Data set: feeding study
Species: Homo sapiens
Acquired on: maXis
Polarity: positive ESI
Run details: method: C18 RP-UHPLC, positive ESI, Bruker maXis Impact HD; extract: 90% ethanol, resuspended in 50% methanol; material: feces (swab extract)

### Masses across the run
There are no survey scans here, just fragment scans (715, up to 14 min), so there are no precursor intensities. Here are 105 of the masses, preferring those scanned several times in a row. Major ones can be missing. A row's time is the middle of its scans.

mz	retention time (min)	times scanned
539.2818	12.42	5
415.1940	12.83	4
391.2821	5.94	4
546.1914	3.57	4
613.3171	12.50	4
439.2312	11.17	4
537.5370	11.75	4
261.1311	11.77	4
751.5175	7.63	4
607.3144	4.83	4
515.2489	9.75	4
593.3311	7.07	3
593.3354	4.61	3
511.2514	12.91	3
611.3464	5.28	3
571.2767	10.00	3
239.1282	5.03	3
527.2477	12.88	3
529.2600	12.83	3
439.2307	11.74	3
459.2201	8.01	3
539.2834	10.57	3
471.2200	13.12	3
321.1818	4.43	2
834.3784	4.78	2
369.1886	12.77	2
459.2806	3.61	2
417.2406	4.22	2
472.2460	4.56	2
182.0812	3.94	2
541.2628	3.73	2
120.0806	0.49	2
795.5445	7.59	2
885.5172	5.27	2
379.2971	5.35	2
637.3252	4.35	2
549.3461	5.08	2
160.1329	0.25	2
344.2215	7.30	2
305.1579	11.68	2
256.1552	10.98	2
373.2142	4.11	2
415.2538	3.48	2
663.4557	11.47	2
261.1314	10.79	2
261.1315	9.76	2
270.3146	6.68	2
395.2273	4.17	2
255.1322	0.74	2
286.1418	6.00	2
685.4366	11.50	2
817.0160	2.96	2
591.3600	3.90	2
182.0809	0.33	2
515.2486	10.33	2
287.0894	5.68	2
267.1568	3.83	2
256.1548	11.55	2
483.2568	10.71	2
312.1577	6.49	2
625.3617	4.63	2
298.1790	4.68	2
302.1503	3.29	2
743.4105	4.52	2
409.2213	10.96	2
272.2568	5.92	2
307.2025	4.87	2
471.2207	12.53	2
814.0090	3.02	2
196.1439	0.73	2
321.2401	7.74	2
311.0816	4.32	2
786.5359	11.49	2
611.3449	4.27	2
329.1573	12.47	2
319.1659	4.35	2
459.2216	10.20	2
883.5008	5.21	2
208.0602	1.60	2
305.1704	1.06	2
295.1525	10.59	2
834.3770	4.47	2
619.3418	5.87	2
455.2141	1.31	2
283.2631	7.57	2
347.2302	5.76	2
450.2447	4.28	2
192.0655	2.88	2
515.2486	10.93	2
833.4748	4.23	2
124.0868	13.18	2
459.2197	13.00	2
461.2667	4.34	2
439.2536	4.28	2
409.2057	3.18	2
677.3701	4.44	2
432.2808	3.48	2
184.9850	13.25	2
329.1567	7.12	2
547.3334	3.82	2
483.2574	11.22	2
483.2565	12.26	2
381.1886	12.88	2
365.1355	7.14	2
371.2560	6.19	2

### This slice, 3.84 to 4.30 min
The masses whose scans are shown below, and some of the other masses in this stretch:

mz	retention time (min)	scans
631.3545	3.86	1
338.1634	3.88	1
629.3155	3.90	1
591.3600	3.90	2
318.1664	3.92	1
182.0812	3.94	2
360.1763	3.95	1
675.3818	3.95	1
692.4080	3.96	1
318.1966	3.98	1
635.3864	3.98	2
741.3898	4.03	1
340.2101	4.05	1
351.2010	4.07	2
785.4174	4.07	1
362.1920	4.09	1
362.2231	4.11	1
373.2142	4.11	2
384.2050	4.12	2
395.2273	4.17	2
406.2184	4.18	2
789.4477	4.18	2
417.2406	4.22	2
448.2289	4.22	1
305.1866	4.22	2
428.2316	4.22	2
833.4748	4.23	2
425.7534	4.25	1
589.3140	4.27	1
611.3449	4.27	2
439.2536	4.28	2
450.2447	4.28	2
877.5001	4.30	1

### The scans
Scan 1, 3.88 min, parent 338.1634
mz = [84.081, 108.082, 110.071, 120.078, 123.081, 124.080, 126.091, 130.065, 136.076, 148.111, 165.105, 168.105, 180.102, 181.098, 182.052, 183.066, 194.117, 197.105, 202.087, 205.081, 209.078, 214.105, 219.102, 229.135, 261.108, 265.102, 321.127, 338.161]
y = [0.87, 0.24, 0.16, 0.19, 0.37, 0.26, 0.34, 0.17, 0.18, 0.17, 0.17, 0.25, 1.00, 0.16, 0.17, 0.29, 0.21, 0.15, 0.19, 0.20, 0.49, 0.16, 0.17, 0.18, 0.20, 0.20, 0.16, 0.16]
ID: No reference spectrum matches. No formula scored well. Low-mass fragments fit 108.082 C7H10N+, 84.081 C5H10N+.

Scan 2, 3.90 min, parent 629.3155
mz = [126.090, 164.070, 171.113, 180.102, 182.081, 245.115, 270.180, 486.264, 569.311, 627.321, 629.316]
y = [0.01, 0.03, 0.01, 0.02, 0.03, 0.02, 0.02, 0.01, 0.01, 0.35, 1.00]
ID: Ion formula probably C26H54KO14+. Another ion of the same compound would help confirm this.

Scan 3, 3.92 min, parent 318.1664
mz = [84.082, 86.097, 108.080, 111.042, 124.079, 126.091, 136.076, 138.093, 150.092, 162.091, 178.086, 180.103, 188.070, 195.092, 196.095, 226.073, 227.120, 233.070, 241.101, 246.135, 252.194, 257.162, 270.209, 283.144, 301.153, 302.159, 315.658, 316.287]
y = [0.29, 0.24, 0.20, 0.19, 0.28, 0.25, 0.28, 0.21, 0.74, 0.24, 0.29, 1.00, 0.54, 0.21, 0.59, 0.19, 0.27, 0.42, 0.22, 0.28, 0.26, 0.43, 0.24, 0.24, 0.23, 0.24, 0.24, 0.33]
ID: Ion formula probably C16H25NNaO4+. Another ion of the same compound would help confirm this.
Peak assignments:
m/z 84.082 C5H10N+
m/z 86.097 C5H12N+
m/z 108.080 C7H10N+
m/z 111.042 C4H8NaO2+
m/z 126.091 C7H12NO+
m/z 136.076 C8H10NO+
m/z 150.092 C9H12NO+
m/z 162.091 C10H12NO+
m/z 178.086 C10H12NO2+
m/z 180.103 C10H14NO2+

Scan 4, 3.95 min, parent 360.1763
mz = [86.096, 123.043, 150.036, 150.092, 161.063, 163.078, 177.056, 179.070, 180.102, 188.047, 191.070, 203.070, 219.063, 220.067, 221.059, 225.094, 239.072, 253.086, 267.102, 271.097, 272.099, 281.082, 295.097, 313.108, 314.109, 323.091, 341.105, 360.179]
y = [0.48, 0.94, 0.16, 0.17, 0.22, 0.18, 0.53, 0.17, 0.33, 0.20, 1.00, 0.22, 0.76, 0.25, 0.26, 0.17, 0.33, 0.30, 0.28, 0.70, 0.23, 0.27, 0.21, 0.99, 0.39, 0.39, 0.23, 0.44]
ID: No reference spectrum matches. No formula scored well. Low-mass fragments fit 86.096 C5H12N+.

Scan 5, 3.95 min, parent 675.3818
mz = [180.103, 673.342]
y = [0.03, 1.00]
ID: Ion formula probably C30H59O16+. Another ion of the same compound would help confirm this. Some main peaks are unassigned, so the spectrum may be mixed.

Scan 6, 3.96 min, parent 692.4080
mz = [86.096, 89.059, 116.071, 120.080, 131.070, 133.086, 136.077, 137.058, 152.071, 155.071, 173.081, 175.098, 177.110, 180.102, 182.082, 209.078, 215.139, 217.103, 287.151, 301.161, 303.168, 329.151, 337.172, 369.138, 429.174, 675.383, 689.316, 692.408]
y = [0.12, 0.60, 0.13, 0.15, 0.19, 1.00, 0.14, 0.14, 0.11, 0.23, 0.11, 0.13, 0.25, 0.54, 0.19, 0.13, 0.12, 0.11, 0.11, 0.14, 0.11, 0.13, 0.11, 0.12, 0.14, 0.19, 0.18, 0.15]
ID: Ion formula C30H62NO16+; adduct and structure open. This scan alone may not settle the call.
Peak assignments:
m/z 89.059 C4H9O2+
m/z 131.070 C6H11O3+
m/z 133.086 C6H13O3+
m/z 152.071 C8H10NO2+
m/z 155.071 C8H11O3+
m/z 173.081 C8H13O4+
m/z 175.098 C8H15O4+
m/z 180.102 C10H14NO2+
m/z 182.082 C9H12NO3+
m/z 217.103 C17H13+
m/z 301.161 C22H21O+
m/z 329.151 C23H21O2+
m/z 369.138 C14H25O11+
m/z 675.383 C30H59O16+ loss of NH3
m/z 692.408 C30H62NO16+ precursor

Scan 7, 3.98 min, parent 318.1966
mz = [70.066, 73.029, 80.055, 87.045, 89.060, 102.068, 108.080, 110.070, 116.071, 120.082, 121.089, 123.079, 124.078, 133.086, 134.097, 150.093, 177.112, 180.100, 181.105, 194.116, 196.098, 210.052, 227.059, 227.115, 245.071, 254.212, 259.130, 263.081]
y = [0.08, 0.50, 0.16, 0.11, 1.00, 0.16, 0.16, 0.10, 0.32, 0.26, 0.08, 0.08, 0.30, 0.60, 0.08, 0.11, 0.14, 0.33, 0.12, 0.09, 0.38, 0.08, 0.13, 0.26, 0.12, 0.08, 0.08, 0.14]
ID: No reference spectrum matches. No formula scored well. Low-mass fragments fit 116.071 C5H10NO2+, 89.060 C4H9O2+, 87.045 C4H7O2+, 73.029 C3H5O2+, 70.066 C4H8N+.

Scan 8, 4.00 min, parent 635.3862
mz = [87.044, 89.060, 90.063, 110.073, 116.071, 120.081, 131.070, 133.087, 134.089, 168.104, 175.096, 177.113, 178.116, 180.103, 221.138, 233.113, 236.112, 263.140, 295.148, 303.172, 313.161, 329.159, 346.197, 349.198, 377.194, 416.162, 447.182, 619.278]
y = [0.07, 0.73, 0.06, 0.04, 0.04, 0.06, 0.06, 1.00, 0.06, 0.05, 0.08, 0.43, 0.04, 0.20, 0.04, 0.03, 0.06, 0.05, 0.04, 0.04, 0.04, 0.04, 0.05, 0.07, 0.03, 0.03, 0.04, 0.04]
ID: Tentatively HO-PEG14-OH, OCCOCCOCCOCCOCCOCCOCCOCCOCCOCCOCCOCCOCCOCCO (C28H58O15, [M+H]+).
Candidates for C28H58O15 [M+H]+, with the chance of each:
HO-PEG14-OH, OCCOCCOCCOCCOCCOCCOCCOCCOCCOCCOCCOCCOCCOCCO (0.62)
something else (0.38)
Peak assignments:
m/z 87.044 C4H7O2+
m/z 89.060 C4H9O2+
m/z 131.070 C6H11O3+
m/z 133.087 C6H13O3+
m/z 175.096 C8H15O4+
m/z 177.113 C8H17O4+
m/z 221.138 C10H21O5+
m/z 263.140 C19H19O+
m/z 303.172 C22H23O+
m/z 329.159 C16H25O7+
m/z 349.198 C20H29O5+

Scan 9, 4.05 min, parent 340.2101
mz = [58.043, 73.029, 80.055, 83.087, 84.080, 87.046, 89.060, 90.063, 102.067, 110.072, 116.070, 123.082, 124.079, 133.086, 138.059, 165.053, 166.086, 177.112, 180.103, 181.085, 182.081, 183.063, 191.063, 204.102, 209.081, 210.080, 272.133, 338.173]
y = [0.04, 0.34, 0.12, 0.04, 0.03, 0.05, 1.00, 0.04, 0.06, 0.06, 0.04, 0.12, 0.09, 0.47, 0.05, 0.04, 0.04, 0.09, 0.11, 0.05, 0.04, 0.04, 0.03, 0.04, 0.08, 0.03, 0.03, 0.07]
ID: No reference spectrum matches. Tentative formulas, best first: C18H30NO5+, score 0.53. Under C18H30NO5+: assigned product ions: 183.063 C9H11O4+, 181.085 C10H13O3+, 180.103 C10H14NO2+, 166.086 C9H12NO2+, 73.029 C3H5O2+.

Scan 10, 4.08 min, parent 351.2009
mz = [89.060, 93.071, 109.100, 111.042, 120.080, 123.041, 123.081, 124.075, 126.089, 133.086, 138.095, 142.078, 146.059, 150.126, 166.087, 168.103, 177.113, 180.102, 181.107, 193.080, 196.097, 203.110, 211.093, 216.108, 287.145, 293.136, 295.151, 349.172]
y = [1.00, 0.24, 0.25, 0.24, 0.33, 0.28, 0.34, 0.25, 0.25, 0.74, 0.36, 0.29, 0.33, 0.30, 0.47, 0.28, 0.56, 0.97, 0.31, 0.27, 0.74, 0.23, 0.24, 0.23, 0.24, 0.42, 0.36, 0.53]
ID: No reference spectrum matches. No formula scored well. Low-mass fragments fit 93.071 C7H9+, 89.060 C4H9O2+.

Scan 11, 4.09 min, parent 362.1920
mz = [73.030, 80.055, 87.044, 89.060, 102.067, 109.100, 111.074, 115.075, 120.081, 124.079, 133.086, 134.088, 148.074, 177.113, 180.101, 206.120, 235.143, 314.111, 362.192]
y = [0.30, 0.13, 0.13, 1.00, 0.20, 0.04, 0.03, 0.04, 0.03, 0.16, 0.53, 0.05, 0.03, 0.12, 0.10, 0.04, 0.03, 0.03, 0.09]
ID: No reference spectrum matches. Tentative formulas, best first: C15H28N3O7+, score 0.12. Low-mass fragments fit 89.060 C4H9O2+, 87.044 C4H7O2+, 73.030 C3H5O2+.

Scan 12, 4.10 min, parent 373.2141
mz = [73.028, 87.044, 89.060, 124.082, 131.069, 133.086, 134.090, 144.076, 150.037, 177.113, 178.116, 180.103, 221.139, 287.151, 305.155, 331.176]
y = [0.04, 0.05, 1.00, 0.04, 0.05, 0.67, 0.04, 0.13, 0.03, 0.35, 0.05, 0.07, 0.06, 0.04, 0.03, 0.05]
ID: Reads as magnesium adduct ion (MgC17H35NO4S+).

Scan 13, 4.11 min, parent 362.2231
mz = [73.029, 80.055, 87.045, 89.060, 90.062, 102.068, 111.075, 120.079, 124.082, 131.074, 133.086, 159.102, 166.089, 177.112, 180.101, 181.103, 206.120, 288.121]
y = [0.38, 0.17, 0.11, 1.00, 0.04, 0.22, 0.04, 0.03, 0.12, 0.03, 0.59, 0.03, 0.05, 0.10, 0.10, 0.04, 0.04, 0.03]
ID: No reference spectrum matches. No formula scored well. Low-mass fragments fit 89.060 C4H9O2+, 87.045 C4H7O2+, 73.029 C3H5O2+.

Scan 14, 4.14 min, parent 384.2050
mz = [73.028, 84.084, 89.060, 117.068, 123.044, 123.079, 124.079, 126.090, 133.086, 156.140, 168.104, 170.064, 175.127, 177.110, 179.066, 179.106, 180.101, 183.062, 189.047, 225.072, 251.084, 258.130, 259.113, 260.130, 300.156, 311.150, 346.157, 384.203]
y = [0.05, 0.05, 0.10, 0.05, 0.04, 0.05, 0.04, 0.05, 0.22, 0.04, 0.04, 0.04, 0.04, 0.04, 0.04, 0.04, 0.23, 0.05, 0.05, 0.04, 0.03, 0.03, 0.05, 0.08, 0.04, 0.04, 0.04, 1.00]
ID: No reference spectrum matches. No formula scored well. Low-mass fragments fit 89.060 C4H9O2+, 73.028 C3H5O2+.

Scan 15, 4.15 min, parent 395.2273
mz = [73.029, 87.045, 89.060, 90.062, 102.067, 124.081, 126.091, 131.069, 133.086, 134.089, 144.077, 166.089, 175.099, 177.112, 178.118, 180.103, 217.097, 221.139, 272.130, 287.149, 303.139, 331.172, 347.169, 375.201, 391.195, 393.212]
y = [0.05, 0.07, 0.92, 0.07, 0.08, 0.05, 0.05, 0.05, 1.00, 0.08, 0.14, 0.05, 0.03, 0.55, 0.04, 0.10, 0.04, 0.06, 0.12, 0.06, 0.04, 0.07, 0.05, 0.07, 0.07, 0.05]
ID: Reads as magnesium adduct ion (MgC18H33N3O5+).

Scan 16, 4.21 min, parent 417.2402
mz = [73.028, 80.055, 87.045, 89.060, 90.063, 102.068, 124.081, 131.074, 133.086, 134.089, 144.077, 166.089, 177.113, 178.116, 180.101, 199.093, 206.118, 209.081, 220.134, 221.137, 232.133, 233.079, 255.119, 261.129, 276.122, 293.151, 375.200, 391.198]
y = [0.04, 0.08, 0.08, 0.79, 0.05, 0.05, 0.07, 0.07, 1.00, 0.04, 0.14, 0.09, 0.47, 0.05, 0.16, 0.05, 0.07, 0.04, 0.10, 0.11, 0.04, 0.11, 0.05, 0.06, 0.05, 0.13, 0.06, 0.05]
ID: Reads as magnesium adduct ion (MgC13H37N4O9+).

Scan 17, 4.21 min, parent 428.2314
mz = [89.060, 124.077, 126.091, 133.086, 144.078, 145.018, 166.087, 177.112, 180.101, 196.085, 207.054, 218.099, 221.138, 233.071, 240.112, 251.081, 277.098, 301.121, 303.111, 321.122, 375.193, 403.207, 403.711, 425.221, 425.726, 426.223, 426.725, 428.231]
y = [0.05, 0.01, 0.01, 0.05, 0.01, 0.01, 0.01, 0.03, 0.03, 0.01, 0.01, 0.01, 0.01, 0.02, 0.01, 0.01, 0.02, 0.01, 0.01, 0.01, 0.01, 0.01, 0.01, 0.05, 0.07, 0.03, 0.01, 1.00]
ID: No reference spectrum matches. No formula scored well. Low-mass fragments fit 124.077 C7H10NO+, 89.060 C4H9O2+.

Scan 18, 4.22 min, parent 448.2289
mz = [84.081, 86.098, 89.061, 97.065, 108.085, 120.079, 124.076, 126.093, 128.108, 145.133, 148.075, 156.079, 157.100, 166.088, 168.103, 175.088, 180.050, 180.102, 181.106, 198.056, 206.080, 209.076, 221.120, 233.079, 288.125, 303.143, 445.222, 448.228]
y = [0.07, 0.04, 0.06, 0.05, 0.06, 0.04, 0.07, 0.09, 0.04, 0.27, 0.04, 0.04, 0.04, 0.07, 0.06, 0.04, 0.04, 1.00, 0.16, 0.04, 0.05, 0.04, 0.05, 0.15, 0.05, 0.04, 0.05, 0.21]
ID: Ion formula probably C22H35NNaO7+. Another ion of the same compound would help confirm this.
Peak assignments:
m/z 84.081 C5H10N+
m/z 86.098 C5H12N+
m/z 97.065 C6H9O+
m/z 124.076 C7H10NO+
m/z 128.108 C7H14NO+
m/z 168.103 C9H14NO2+
m/z 180.050 C5H10NO6+
m/z 180.102 C10H14NO2+
m/z 198.056 C12H8NO2+
m/z 448.228 C22H35NNaO7+ precursor

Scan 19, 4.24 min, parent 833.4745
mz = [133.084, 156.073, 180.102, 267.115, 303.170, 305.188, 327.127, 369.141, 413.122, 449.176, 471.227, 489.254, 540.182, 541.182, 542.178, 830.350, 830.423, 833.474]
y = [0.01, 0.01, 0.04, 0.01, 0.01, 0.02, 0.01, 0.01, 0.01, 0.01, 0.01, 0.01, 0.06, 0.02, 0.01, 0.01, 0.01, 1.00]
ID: Ion formula probably C36H74NaO19+. Another ion of the same compound would help confirm this.

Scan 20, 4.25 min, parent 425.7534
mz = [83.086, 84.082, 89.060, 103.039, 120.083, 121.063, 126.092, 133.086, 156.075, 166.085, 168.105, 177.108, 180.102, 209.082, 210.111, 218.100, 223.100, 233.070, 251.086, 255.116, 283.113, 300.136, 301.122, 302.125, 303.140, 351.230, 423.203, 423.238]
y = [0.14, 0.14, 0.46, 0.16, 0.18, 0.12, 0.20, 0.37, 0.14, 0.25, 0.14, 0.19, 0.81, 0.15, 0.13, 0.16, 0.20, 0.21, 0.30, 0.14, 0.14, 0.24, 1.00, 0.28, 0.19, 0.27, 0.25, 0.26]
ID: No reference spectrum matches. No formula scored well. Low-mass fragments fit 89.060 C4H9O2+, 84.082 C5H10N+, 83.086 C6H11+.

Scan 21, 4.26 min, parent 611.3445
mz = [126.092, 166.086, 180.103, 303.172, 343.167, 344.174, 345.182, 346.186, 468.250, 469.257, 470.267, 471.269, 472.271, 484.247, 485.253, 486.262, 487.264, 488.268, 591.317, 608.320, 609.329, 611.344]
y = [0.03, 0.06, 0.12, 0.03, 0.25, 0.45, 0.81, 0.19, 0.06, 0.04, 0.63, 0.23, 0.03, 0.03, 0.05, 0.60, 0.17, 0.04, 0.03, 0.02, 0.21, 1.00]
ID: Ion formula probably C33H47N4O7+. Another ion of the same compound would help confirm this.
Peak assignments:
m/z 166.086 C9H12NO2+
m/z 180.103 C10H14NO2+
m/z 344.174 C22H22N3O+
m/z 469.257 C28H37O6+
m/z 485.253 C28H37O7+
m/z 611.344 C33H47N4O7+ precursor

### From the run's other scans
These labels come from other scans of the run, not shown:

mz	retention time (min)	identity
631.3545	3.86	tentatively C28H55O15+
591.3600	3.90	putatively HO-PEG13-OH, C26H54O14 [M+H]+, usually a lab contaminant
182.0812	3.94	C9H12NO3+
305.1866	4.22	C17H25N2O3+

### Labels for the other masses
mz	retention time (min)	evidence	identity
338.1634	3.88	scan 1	unknown
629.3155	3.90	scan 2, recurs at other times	tentatively C26H54KO14+ (perhaps background, or a peak's tail)
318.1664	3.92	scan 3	tentatively C16H25NNaO4+
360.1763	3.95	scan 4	unknown
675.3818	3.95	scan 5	tentatively C30H59O16+ (the spectrum may be mixed)
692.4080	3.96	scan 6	probably C30H62NO16+
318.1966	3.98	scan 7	unknown
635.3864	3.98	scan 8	tentatively HO-PEG14-OH, C28H58O15 [M+H]+, usually a lab contaminant
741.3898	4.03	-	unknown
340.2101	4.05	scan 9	unknown
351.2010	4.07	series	probably a PEG-type polymer or detergent, in a series with steps of C2H4O
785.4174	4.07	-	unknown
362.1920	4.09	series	probably a PEG-type polymer or detergent, in a series with steps of C2H4O
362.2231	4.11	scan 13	unknown
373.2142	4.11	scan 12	probably a magnesium adduct ion, in a PEG-type series, so probably a contaminant
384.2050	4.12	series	probably a PEG-type polymer or detergent, in a series with steps of C2H4O
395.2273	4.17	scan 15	probably a magnesium adduct ion, in a PEG-type series, so probably a contaminant
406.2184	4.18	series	probably a PEG-type polymer or detergent, in a series with steps of C2H4O
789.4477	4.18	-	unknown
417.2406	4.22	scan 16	probably a magnesium adduct ion, in a PEG-type series, so probably a contaminant
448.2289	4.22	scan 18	tentatively C22H35NNaO7+
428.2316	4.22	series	probably a PEG-type polymer or detergent, in a series with steps of C2H4O
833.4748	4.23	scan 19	tentatively C36H74NaO19+
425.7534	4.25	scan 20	unknown
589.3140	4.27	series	probably a PEG-type polymer or detergent, in a series with steps of C2H4O
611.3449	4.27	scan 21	tentatively C33H47N4O7+
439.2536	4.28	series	probably a PEG-type polymer or detergent, in a series with steps of C2H4O
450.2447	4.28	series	probably a PEG-type polymer or detergent, in a series with steps of C2H4O
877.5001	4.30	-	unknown